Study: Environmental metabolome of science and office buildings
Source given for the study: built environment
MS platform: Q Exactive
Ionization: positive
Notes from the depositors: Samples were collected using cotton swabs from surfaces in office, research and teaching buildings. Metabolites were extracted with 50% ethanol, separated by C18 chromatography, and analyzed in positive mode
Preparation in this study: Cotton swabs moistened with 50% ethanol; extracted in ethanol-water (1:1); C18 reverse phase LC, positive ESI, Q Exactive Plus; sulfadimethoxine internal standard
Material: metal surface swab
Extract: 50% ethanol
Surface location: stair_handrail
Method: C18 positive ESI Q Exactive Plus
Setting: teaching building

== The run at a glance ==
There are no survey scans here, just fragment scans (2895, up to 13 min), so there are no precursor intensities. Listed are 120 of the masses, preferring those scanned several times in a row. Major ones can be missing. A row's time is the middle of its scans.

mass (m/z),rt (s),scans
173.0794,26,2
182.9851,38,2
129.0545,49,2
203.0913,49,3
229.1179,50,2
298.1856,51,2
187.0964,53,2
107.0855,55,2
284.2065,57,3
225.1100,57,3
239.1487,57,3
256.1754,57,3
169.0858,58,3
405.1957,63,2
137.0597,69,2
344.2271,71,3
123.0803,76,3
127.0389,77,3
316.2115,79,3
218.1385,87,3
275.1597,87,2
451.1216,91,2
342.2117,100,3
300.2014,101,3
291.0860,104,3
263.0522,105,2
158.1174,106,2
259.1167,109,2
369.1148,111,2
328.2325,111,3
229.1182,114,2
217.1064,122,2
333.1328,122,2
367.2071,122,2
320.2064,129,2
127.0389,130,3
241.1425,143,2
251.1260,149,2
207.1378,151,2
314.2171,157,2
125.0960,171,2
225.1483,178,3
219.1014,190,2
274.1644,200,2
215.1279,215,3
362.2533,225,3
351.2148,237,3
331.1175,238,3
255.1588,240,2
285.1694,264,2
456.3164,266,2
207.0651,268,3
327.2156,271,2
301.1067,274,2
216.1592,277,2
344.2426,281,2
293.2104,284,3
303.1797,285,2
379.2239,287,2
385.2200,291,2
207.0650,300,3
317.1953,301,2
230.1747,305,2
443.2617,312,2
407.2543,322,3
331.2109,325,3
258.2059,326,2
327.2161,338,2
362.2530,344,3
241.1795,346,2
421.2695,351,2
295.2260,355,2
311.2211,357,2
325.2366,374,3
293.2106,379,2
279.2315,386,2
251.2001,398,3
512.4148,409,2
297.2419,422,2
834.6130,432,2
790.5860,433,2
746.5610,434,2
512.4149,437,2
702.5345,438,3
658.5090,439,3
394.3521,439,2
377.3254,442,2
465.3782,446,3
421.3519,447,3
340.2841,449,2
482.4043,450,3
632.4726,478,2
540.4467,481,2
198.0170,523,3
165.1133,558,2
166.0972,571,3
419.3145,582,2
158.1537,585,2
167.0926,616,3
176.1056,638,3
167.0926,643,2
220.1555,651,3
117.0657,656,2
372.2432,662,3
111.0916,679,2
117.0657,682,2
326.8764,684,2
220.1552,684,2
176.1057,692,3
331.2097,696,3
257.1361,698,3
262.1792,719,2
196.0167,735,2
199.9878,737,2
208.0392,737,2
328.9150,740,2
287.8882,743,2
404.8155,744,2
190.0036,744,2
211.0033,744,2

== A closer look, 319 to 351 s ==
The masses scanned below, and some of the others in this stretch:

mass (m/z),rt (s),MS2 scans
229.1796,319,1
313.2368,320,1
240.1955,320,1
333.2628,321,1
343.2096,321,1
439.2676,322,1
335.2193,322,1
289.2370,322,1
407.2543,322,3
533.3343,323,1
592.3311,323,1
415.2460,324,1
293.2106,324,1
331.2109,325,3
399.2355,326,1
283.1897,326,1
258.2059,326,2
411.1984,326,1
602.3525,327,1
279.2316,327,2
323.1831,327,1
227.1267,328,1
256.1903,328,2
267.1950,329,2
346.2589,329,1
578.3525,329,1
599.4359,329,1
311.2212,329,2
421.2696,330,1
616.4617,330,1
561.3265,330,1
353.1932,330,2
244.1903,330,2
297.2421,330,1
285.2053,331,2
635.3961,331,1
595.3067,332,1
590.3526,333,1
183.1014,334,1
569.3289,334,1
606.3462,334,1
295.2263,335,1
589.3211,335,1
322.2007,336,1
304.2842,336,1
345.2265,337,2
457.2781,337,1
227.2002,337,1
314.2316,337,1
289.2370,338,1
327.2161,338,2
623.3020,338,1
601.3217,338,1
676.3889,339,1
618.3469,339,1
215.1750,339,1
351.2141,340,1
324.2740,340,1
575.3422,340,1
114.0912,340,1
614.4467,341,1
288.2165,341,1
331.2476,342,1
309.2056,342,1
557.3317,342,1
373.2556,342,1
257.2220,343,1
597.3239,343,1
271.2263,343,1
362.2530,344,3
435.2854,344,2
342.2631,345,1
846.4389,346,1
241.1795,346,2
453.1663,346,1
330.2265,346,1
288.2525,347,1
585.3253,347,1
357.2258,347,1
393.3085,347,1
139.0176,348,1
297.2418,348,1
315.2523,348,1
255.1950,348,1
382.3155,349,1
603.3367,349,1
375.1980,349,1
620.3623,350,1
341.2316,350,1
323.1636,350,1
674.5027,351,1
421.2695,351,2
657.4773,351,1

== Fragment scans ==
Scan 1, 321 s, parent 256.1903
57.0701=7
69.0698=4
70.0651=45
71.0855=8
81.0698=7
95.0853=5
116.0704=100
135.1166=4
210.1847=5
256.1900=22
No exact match. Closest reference: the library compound, CCCCCCCCC(=O)NC(CCC)C(=O)O ([M+H]+ 258.2064), shifted by -2.0157 (-H2). That gives C14H25NO3 ([M+H]+). Most simply two fewer hydrogens (one more ring or double bond), position undetermined. The link is tentative.
Peak assignments:
  256.1900 C14H26NO3+ (precursor)
  210.1847 C13H24NO+ (CH2O2 lost)
  116.0704 C5H10NO2+
  95.0853 C7H11+
  81.0698 C6H9+
  71.0855 C5H11+
  70.0651 C4H8N+
  69.0698 C5H9+
  57.0701 C4H9+

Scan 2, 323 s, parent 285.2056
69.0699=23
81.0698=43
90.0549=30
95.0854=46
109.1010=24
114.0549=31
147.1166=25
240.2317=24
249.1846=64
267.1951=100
Composition C16H29O4+; not identified further. Confidence 1.00.
Peak assignments:
  267.1951 C16H27O3+ (H2O lost)
  249.1846 C16H25O2+ (2 H2O lost)
  147.1166 C11H15+
  109.1010 C8H13+
  95.0854 C7H11+
  81.0698 C6H9+
  69.0699 C5H9+

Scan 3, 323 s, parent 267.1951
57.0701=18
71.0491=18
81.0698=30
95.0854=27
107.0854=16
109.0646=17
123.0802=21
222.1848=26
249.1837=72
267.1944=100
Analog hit: FA 18:2;O3 | [M+H-2H2O]+ | delta -26.0157 | -C2H2. That gives C16H27O3+. Treat the relationship as a lead only.
Peak assignments:
  267.1944 C16H27O3+ (precursor)
  249.1837 C16H25O2+ (H2O lost)
  123.0802 C8H11O+
  109.0646 C7H9O+
  107.0854 C8H11+
  95.0854 C7H11+
  81.0698 C6H9+
  71.0491 C4H7O+
  57.0701 C4H9+

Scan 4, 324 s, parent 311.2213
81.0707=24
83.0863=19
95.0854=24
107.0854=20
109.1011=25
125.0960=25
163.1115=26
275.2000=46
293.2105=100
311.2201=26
Composition C18H31O4+; not identified further. Confidence 1.00.
Peak assignments:
  311.2201 C18H31O4+ (precursor)
  293.2105 C18H29O3+ (H2O lost)
  275.2000 C18H27O2+ (2 H2O lost)
  163.1115 C11H15O+
  125.0960 C8H13O+
  109.1011 C8H13+
  107.0854 C8H11+
  95.0854 C7H11+
  83.0863 C6H11+
  81.0707 C6H9+

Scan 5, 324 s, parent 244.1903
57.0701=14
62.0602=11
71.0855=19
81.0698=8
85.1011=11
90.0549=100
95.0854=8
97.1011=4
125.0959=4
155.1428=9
Likely formula C13H25NO3 ([M+H]+, ion C13H26NO3+). Confidence 0.97. Class: Carboxylic acids and derivatives.
Peak assignments:
  155.1428 C10H19O+ (C3H7NO2 lost)
  95.0854 C7H11+
  90.0549 C3H8NO2+
  85.1011 C6H13+
  81.0698 C6H9+
  71.0855 C5H11+
  62.0602 C2H8NO+
  57.0701 C4H9+
Possible structures for C13H25NO3 [M+H]+ (probability):
  Ala-C10:0, CCCCCCCCCC(=O)NC(C)C(=O)O (24%)
  none of these (76%)

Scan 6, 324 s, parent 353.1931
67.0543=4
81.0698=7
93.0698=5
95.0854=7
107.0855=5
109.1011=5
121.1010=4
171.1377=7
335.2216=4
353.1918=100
Best ion formula, uncertain: C17H30NaO6+. This ion alone may not settle the call. Confidence 0.89.
Peak assignments:
  353.1918 C17H30NaO6+ (precursor)
  171.1377 C10H19O2+
  121.1010 C9H13+
  109.1011 C8H13+
  107.0855 C8H11+
  95.0854 C7H11+
  93.0698 C7H9+
  81.0698 C6H9+
  67.0543 C5H7+

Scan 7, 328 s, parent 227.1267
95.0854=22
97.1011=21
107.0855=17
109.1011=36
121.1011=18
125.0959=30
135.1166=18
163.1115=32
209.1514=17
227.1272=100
Composition C12H19O4+; not identified further. Confidence 0.99.
Peak assignments:
  227.1272 C12H19O4+ (precursor)
  163.1115 C11H15O+ (CH2O2 + H2O lost)
  135.1166 C10H15+ (C2H4O4 lost)
  125.0959 C8H13O+
  121.1011 C9H13+
  109.1011 C8H13+
  107.0855 C8H11+
  97.1011 C7H13+
  95.0854 C7H11+

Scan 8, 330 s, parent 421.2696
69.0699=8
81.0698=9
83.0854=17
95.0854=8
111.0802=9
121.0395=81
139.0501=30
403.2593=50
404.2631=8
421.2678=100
Precursor ion composition C23H37N2O5+; no structure assigned.
Peak assignments:
  421.2678 C23H37N2O5+ (precursor)
  403.2593 C23H35N2O4+ (H2O lost)
  139.0501 C6H7N2O2+
  121.0395 C6H5N2O+
  111.0802 C7H11O+
  95.0854 C7H11+
  83.0854 C6H11+
  81.0698 C6H9+
  69.0699 C5H9+

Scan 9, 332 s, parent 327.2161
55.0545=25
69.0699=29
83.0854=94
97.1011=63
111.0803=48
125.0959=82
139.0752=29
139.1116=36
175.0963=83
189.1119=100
Best ion formula, uncertain: C18H31O5+. Confidence 0.79.
Peak assignments:
  189.1119 C9H17O4+
  175.0963 C8H15O4+
  139.1116 C9H15O+
  139.0752 C8H11O2+
  125.0959 C8H13O+
  111.0803 C7H11O+
  97.1011 C7H13+
  83.0854 C6H11+
  69.0699 C5H9+
  55.0545 C4H7+

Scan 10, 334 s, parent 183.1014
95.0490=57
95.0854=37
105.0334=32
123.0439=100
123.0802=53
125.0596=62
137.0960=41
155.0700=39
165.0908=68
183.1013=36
Composition C10H15O3+; not identified further. Confidence 1.00.
Peak assignments:
  183.1013 C10H15O3+ (precursor)
  165.0908 C10H13O2+ (H2O lost)
  155.0700 C8H11O3+ (C2H4 lost)
  137.0960 C9H13O+ (CH2O2 lost)
  125.0596 C7H9O2+ (C3H6O lost)
  123.0802 C8H11O+ (C2H4O2 lost)
  123.0439 C7H7O2+ (C3H8O lost)
  105.0334 C7H5O+
  95.0854 C7H11+ (C3H4O3 lost)
  95.0490 C6H7O+ (C4H8O2 lost)

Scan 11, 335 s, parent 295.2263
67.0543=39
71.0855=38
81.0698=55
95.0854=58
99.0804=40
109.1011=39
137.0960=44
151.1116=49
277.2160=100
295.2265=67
Composition C18H31O3+; not identified further. Confidence 1.00.
Peak assignments:
  295.2265 C18H31O3+ (precursor)
  277.2160 C18H29O2+ (H2O lost)
  151.1116 C10H15O+
  137.0960 C9H13O+
  109.1011 C8H13+
  99.0804 C6H11O+
  95.0854 C7H11+
  81.0698 C6H9+
  71.0855 C5H11+
  67.0543 C5H7+

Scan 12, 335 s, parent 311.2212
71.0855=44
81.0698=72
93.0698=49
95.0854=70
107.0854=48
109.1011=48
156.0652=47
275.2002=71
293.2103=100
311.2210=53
Composition C18H31O4+; not identified further. Confidence 1.00.
Peak assignments:
  311.2210 C18H31O4+ (precursor)
  293.2103 C18H29O3+ (H2O lost)
  275.2002 C18H27O2+ (2 H2O lost)
  109.1011 C8H13+
  107.0854 C8H11+
  95.0854 C7H11+
  93.0698 C7H9+
  81.0698 C6H9+
  71.0855 C5H11+

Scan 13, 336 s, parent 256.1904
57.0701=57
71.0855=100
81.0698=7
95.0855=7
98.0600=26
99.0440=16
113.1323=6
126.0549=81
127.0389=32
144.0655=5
Composition C14H26NO3+; not identified further. Confidence 1.00.
Peak assignments:
  144.0655 C6H10NO3+
  127.0389 C6H7O3+
  126.0549 C6H8NO2+
  113.1323 C8H17+
  99.0440 C5H7O2+
  98.0600 C5H8NO+
  95.0855 C7H11+
  81.0698 C6H9+
  71.0855 C5H11+
  57.0701 C4H9+

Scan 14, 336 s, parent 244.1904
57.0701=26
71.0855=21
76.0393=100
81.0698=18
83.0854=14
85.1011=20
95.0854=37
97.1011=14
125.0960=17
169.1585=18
Tentative: N-Undecanoylglycine (C13H25NO3, [M+H]+), CCCCCCCCCCC(=O)NCC(=O)O, or a close isomer. Branching and double-bond position are not determined by this spectrum. (Carboxylic acids and derivatives).
Peak assignments:
  169.1585 C11H21O+ (C2H5NO2 lost)
  97.1011 C7H13+
  95.0854 C7H11+
  85.1011 C6H13+
  83.0854 C6H11+
  81.0698 C6H9+
  76.0393 C2H6NO2+
  71.0855 C5H11+
  57.0701 C4H9+

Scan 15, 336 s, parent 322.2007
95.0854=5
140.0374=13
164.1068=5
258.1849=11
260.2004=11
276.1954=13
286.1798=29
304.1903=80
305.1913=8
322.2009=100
Composition C18H28NO4+; not identified further. Confidence 1.00.
Peak assignments:
  322.2009 C18H28NO4+ (precursor)
  304.1903 C18H26NO3+ (H2O lost)
  286.1798 C18H24NO2+ (2 H2O lost)
  276.1954 C17H26NO2+ (CH2O2 lost)
  260.2004 C17H26NO+ (CH2O3 lost)
  258.1849 C17H24NO+ (CH2O2 + H2O lost)
  164.1068 C10H14NO+
  95.0854 C7H11+

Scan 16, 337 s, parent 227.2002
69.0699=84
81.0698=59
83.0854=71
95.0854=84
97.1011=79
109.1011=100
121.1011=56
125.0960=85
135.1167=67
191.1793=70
Composition C14H27O2+; not identified further. Confidence 1.00.
Peak assignments:
  191.1793 C14H23+ (2 H2O lost)
  125.0960 C8H13O+
  121.1011 C9H13+
  109.1011 C8H13+
  97.1011 C7H13+
  95.0854 C7H11+
  83.0854 C6H11+
  81.0698 C6H9+
  69.0699 C5H9+

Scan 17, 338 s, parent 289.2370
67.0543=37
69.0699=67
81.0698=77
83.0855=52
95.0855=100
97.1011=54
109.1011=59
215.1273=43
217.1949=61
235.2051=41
Likely formula C16H32O4 ([M+H]+, ion C16H33O4+). Confidence 0.97.
Peak assignments:
  235.2051 C16H27O+ (3 H2O lost)
  217.1949 C16H25+
  109.1011 C8H13+
  97.1011 C7H13+
  95.0855 C7H11+
  83.0855 C6H11+
  81.0698 C6H9+
  69.0699 C5H9+
  67.0543 C5H7+

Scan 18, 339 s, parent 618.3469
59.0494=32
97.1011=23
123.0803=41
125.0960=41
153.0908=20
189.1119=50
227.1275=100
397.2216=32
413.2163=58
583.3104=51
Composition C30H52NO12+; not identified further. This ion alone may not settle the call. Confidence 0.90.
Peak assignments:
  583.3104 C30H47O11+ (H2O + NH3 lost)
  413.2163 C21H33O8+
  397.2216 C21H33O7+
  227.1275 C12H19O4+
  189.1119 C9H17O4+
  153.0908 C9H13O2+
  125.0960 C8H13O+
  123.0803 C8H11O+
  97.1011 C7H13+
  59.0494 C3H7O+

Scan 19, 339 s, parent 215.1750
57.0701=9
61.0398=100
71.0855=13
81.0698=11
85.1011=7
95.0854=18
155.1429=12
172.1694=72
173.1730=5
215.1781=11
Likely N-carbamoyldecanamide, CCCCCCCCCC(=O)NC(N)=O (C11H22N2O2, [M+H]+). Confidence 0.75.
Peak assignments:
  172.1694 C10H22NO+ (HNCO lost)
  155.1429 C10H19O+ (*C(=O)CCCCCCCCC)
  95.0854 C7H11+
  85.1011 C6H13+ (*CCCCCC)
  81.0698 C6H9+
  71.0855 C5H11+ (*CCCCC)
  57.0701 C4H9+ (*CCCC)
Possible structures for C11H22N2O2 [M+H]+ (probability):
  N-carbamoyldecanamide, CCCCCCCCCC(=O)NC(N)=O (75%)
  none of these (25%)

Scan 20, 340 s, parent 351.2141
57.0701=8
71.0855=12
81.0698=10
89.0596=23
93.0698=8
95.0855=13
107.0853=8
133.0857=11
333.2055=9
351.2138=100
Candidate ion formulas, none certain: C18H32NaO5+, score 0.43. Fragments with one fitting formula: 133.0857 C6H13O3+, 107.0853 C8H11+, 95.0855 C7H11+, 93.0698 C7H9+, 89.0596 C4H9O2+, 81.0698 C6H9+, 71.0855 C5H11+, 57.0701 C4H9+.

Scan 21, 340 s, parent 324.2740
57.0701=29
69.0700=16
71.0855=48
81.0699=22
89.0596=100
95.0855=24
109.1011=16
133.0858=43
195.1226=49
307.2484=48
Tentatively CCCCCCCCOCCOCCOCCOCCO (C16H34O5, [M+NH4]+). Confidence 0.63. Class: Organooxygen compounds.
Peak assignments:
  307.2484 C16H35O5+ (NH3 lost)
  195.1226 C8H19O5+
  133.0858 C6H13O3+
  109.1011 C8H13+
  95.0855 C7H11+
  89.0596 C4H9O2+
  81.0699 C6H9+
  71.0855 C5H11+
  69.0700 C5H9+
  57.0701 C4H9+
Possible structures for C16H34O5 [M+NH4]+ (probability):
  CCCCCCCCOCCOCCOCCOCCO (63%)
  none of these (37%)

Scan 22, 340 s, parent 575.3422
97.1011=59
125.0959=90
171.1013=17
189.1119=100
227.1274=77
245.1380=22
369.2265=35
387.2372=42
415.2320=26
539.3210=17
Best ion formula, uncertain: C29H51O11+.
Peak assignments:
  539.3210 C29H47O9+ (2 H2O lost)
  415.2320 C21H35O8+
  387.2372 C20H35O7+
  369.2265 C20H33O6+
  245.1380 C12H21O5+
  227.1274 C12H19O4+
  189.1119 C9H17O4+
  171.1013 C9H15O3+
  125.0959 C8H13O+
  97.1011 C7H13+

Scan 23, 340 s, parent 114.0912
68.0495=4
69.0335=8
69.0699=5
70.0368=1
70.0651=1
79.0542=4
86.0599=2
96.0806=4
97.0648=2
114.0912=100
Composition C6H12NO+; not identified further. Confidence 1.00.
Peak assignments:
  114.0912 C6H12NO+ (precursor)
  97.0648 C6H9O+ (NH3 lost)
  96.0806 C6H10N+ (H2O lost)
  86.0599 C4H8NO+ (C2H4 lost)
  79.0542 C6H7+ (H2O + NH3 lost)
  70.0651 C4H8N+ (C2H4O lost)
  69.0699 C5H9+ (CH3NO lost)
  69.0335 C4H5O+ (C2H7N lost)
  68.0495 C4H6N+ (C2H6O lost)

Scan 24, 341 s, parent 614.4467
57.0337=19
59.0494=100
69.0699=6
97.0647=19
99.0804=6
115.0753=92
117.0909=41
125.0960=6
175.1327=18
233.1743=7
Likely formula C30H60O11 ([M+NH4]+, ion C30H64NO11+). Confidence 0.94. Class: Organooxygen compounds.
Peak assignments:
  233.1743 C12H25O4+
  175.1327 C9H19O3+
  125.0960 C8H13O+
  117.0909 C6H13O2+
  115.0753 C6H11O2+
  99.0804 C6H11O+
  97.0647 C6H9O+
  69.0699 C5H9+
  59.0494 C3H7O+
  57.0337 C3H5O+
Possible structures for C30H60O11 [M+NH4]+ (probability):
  CC(O)COC(C)COC(C)COC(C)COC(C)COC(C)COC(C)COC(C)COC(C)COCC1CO1 (in silico) (10%)
  none of these (90%)

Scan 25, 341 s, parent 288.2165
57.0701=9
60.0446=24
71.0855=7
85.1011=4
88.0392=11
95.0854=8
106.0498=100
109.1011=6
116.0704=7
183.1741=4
Level 2: C15H29NO4 | [M+H]+ | CCCCCCCCCCCC(=O)NC(CO)C(=O)O The spectrum does not place double bonds or branches.
Peak assignments:
  183.1741 C12H23O+
  109.1011 C8H13+
  106.0498 C3H8NO3+
  95.0854 C7H11+
  88.0392 C3H6NO2+
  85.1011 C6H13+
  71.0855 C5H11+
  60.0446 C2H6NO+
  57.0701 C4H9+

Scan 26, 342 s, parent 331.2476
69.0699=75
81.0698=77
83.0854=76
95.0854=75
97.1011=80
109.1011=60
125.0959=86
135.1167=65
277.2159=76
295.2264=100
Tentatively the lipid FA 18:1;O3 (C18H34O5, [M+H]+). Confidence 0.55.
Peak assignments:
  295.2264 C18H31O3+ (2 H2O lost)
  277.2159 C18H29O2+ (3 H2O lost)
  135.1167 C10H15+
  125.0959 C8H13O+
  109.1011 C8H13+
  97.1011 C7H13+
  95.0854 C7H11+
  83.0854 C6H11+
  81.0698 C6H9+
  69.0699 C5H9+

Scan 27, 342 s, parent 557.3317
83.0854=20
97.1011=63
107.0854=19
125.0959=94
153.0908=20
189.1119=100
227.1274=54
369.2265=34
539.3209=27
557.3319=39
Best ion formula, uncertain: C29H49O10+. A better scan would help confirm this. Confidence 0.88.
Peak assignments:
  557.3319 C29H49O10+ (precursor)
  539.3209 C29H47O9+ (H2O lost)
  369.2265 C20H33O6+
  227.1274 C12H19O4+
  189.1119 C9H17O4+
  153.0908 C9H13O2+
  125.0959 C8H13O+
  107.0854 C8H11+
  97.1011 C7H13+
  83.0854 C6H11+

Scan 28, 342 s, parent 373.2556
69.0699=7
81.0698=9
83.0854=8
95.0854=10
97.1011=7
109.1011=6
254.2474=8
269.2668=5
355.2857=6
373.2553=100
Fragments with one fitting formula: 109.1011 C8H13+, 97.1011 C7H13+, 95.0854 C7H11+, 83.0854 C6H11+, 81.0698 C6H9+, 69.0699 C5H9+.

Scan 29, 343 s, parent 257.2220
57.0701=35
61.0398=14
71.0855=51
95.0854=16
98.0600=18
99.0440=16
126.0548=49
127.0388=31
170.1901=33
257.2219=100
Best ion formula, uncertain: C14H29N2O2+. The call may need more than this one scan. Confidence 0.64.
Peak assignments:
  257.2219 C14H29N2O2+ (precursor)
  170.1901 C11H24N+ (C3H5NO2 lost)
  126.0548 C6H8NO2+
  99.0440 C5H7O2+
  98.0600 C5H8NO+
  95.0854 C7H11+
  71.0855 C5H11+
  57.0701 C4H9+

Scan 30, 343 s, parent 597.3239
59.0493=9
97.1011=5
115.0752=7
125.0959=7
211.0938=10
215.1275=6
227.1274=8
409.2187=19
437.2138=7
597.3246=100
Best ion formula, uncertain: C29H50NaO11+.
Peak assignments:
  597.3246 C29H50NaO11+ (precursor)
  437.2138 C21H34NaO8+
  409.2187 C20H34NaO7+
  227.1274 C12H19O4+
  215.1275 C11H19O4+
  211.0938 C9H16NaO4+
  125.0959 C8H13O+
  115.0752 C6H11O2+
  97.1011 C7H13+
  59.0493 C3H7O+

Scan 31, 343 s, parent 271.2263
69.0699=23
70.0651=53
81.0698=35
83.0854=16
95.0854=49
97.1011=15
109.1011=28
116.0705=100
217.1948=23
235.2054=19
Losses from the precursor: 2 H2O to 235.2054, 3 H2O to 217.1948. Fragments with one fitting formula: 109.1011 C8H13+, 97.1011 C7H13+, 95.0854 C7H11+, 83.0854 C6H11+, 81.0698 C6H9+, 70.0651 C4H8N+, 69.0699 C5H9+.

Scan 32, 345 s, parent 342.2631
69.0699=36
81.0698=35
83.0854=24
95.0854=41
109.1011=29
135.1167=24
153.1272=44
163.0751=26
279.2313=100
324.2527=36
Composition C19H36NO4+; not identified further. Confidence 0.99.
Peak assignments:
  324.2527 C19H34NO3+ (H2O lost)
  279.2313 C18H31O2+ (CH5NO2 lost)
  163.0751 C10H11O2+
  153.1272 C10H17O+
  135.1167 C10H15+
  109.1011 C8H13+
  95.0854 C7H11+
  83.0854 C6H11+
  81.0698 C6H9+
  69.0699 C5H9+

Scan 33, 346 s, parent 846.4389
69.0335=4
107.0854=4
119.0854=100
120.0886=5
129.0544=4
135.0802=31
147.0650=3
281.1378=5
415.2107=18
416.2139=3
Fragments with one fitting formula: 135.0802 C9H11O+, 119.0854 C9H11+.

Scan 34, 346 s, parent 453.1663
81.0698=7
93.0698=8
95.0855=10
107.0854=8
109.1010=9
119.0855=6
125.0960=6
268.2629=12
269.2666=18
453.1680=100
Best ion formula, uncertain: C24H30KO6+. A better scan would help confirm this. Confidence 0.72.
Peak assignments:
  453.1680 C24H30KO6+ (precursor)
  125.0960 C8H13O+
  119.0855 C9H11+
  109.1010 C8H13+
  107.0854 C8H11+
  95.0855 C7H11+
  93.0698 C7H9+
  81.0698 C6H9+

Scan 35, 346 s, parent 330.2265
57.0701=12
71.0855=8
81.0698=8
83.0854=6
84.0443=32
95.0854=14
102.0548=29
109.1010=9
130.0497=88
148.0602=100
[M+H]+ of glutamate dodecanoic acid (C17H31NO5); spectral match. CCCCCCCCCCCC(=O)NC(CCC(=O)O)C(=O)O Chain, branch and double-bond positions are not determined.
Peak assignments:
  148.0602 C5H10NO4+
  130.0497 C5H8NO3+
  109.1010 C8H13+
  102.0548 C4H8NO2+
  95.0854 C7H11+
  84.0443 C4H6NO+
  83.0854 C6H11+
  81.0698 C6H9+
  71.0855 C5H11+
  57.0701 C4H9+

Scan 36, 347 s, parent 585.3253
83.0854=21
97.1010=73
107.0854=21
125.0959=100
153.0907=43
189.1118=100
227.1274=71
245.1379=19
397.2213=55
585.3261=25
Best ion formula, uncertain: C30H49O11+.
Peak assignments:
  585.3261 C30H49O11+ (precursor)
  397.2213 C21H33O7+
  245.1379 C12H21O5+
  227.1274 C12H19O4+
  189.1118 C9H17O4+
  153.0907 C9H13O2+
  125.0959 C8H13O+
  107.0854 C8H11+
  97.1010 C7H13+
  83.0854 C6H11+

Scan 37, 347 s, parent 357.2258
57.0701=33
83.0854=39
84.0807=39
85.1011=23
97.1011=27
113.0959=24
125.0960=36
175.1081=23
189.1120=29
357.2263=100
Fragments with one fitting formula: 125.0960 C8H13O+, 113.0959 C7H13O+, 97.1011 C7H13+, 85.1011 C6H13+, 84.0807 C5H10N+, 83.0854 C6H11+, 57.0701 C4H9+.

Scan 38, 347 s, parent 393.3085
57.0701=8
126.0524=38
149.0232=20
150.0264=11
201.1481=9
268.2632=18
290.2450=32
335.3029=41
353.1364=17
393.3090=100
Best ion formula, uncertain: C21H42N2NaO3+. This ion alone may not settle the call. Confidence 0.85.
Peak assignments:
  393.3090 C21H42N2NaO3+ (precursor)
  335.3029 C19H40N2NaO+ (C2H2O2 lost)
  290.2450 C17H33NNaO+
  268.2632 C17H34NO+
  201.1481 C11H21O3+
  126.0524 C4H9NNaO2+
  57.0701 C4H9+

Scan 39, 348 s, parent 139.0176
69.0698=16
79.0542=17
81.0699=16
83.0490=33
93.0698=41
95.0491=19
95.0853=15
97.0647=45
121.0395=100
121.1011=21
No confident match or formula.

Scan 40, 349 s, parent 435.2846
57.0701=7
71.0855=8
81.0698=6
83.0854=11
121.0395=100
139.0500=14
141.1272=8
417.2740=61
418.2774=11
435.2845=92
Formula only (level 4): ion C24H39N2O5+; adduct uncertain.
Peak assignments:
  435.2845 C24H39N2O5+ (precursor)
  417.2740 C24H37N2O4+ (H2O lost)
  141.1272 C9H17O+
  139.0500 C6H7N2O2+
  121.0395 C6H5N2O+
  83.0854 C6H11+
  81.0698 C6H9+
  71.0855 C5H11+
  57.0701 C4H9+

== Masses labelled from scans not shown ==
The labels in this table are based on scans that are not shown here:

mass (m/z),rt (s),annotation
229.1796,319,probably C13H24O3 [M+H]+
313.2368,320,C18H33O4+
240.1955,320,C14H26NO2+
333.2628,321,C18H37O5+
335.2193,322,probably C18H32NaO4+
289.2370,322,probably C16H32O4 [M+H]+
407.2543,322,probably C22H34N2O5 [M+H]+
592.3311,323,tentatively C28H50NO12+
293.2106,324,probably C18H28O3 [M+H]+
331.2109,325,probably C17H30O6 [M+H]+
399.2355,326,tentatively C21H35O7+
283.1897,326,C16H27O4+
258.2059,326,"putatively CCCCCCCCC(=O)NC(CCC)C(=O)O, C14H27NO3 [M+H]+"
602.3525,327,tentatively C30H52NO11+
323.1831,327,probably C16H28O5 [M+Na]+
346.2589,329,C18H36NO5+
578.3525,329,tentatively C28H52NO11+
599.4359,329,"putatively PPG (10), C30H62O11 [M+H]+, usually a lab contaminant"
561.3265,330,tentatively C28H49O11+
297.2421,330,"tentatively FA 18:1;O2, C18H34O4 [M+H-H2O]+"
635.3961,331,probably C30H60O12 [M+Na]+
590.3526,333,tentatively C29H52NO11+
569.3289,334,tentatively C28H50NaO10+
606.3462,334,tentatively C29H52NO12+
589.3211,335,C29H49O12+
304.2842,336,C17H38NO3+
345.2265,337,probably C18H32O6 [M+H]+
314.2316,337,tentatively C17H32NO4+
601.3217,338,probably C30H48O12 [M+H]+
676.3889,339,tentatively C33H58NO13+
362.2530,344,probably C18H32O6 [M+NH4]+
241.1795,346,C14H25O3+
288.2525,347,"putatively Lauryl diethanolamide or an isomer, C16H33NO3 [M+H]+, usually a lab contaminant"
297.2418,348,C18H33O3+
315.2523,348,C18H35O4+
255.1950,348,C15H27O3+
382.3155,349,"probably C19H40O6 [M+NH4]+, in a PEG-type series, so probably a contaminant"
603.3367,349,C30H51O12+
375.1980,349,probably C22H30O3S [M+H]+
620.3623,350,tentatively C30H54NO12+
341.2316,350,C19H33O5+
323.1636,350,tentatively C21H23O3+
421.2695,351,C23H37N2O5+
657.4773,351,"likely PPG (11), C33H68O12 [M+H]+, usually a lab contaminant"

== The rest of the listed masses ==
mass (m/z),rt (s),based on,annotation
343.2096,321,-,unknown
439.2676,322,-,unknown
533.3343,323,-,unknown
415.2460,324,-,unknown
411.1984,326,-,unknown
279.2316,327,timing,probably [M+H-2H2O]+ of the molecule that gives 297.2421 (tentatively FA 18:1;O2)
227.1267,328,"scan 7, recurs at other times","C12H19O4+ (perhaps background, or a peak's tail)"
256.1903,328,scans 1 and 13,probably C14H25NO3 [M+H]+
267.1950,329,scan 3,C16H27O3+
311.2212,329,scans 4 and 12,C18H31O4+
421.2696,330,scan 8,C23H37N2O5+
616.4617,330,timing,"probably [M+NH4]+ of the molecule that gives 599.4359 (putatively PPG (10)), usually a lab contaminant"
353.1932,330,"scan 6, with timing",probably [M+Na]+ of the molecule that gives 331.2109 (C17H30O6)
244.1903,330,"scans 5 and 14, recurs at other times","tentatively N-Undecanoylglycine or an isomer, C13H25NO3 [M+H]+ (perhaps background, or a peak's tail)"
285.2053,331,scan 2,C16H29O4+
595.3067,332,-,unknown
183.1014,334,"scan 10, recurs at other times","C10H15O3+ (perhaps background, or a peak's tail)"
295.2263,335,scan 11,C18H31O3+
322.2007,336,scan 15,C18H28NO4+
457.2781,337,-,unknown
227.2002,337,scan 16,C14H27O2+
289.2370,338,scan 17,probably C16H32O4 [M+H]+
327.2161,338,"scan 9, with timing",probably [M+H-H2O]+ of the molecule that gives 345.2265 (C18H32O6)
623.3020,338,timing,probably [M+Na]+ of the molecule that gives 601.3217 (C30H48O12)
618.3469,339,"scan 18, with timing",probably [M+NH4]+ of the molecule that gives 601.3217 (C30H48O12)
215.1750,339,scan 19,"likely N-carbamoyldecanamide, C11H22N2O2 [M+H]+"
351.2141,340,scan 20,unknown
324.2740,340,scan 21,"tentatively CCCCCCCCOCCOCCOCCOCCO, C16H34O5 [M+NH4]+, usually a lab contaminant"
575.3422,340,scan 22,tentatively C29H51O11+
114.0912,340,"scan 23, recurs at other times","C6H12NO+ (perhaps background, or a peak's tail)"
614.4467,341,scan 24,probably C30H60O11 [M+NH4]+
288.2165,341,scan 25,"putatively CCCCCCCCCCCC(=O)NC(CO)C(=O)O or an isomer, C15H29NO4 [M+H]+"
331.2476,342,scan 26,"tentatively FA 18:1;O3, C18H34O5 [M+H]+"
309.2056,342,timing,probably [M+H-2H2O]+ of the molecule that gives 345.2265 (C18H32O6)
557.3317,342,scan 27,tentatively C29H49O10+
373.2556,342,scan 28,unknown
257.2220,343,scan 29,tentatively C14H29N2O2+
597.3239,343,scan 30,tentatively C29H50NaO11+
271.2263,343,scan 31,unknown
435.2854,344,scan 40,C24H39N2O5+
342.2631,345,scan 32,C19H36NO4+
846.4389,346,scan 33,unknown
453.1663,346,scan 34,tentatively C24H30KO6+
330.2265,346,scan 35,"putatively glutamate dodecanoic acid or an isomer, C17H31NO5 [M+H]+"
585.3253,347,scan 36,tentatively C30H49O11+
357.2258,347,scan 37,unknown
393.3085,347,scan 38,tentatively C21H42N2NaO3+
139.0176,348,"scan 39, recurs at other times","unknown (perhaps background, or a peak's tail)"
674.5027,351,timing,"probably [M+NH4]+ of the molecule that gives 657.4773 (likely PPG (11)), usually a lab contaminant"

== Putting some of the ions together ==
- At 325 s, 2 masses probably come from one molecule, C17H30O6: 331.2109 [M+H]+ and 353.1932 [M+Na]+.
- At 329 s, 2 masses probably come from one molecule, putatively PPG (10) (C30H62O11), usually a lab contaminant: 599.4359 [M+H]+ and 616.4617 [M+NH4]+.
- At 330 s, 2 masses probably come from one molecule, tentatively FA 18:1;O2 (C18H34O4): 297.2421 [M+H-H2O]+ and 279.2316 [M+H-2H2O]+.
- At 337 s, 3 masses probably come from one molecule, C18H32O6: 345.2265 [M+H]+, 327.2161 [M+H-H2O]+ and 309.2056 [M+H-2H2O]+.
- At 338 s, 3 masses probably come from one molecule, C30H48O12: 601.3217 [M+H]+, 623.3020 [M+Na]+ and 618.3469 [M+NH4]+.
- At 351 s, 2 masses probably come from one molecule, likely PPG (11) (C33H68O12), usually a lab contaminant: 657.4773 [M+H]+ and 674.5027 [M+NH4]+.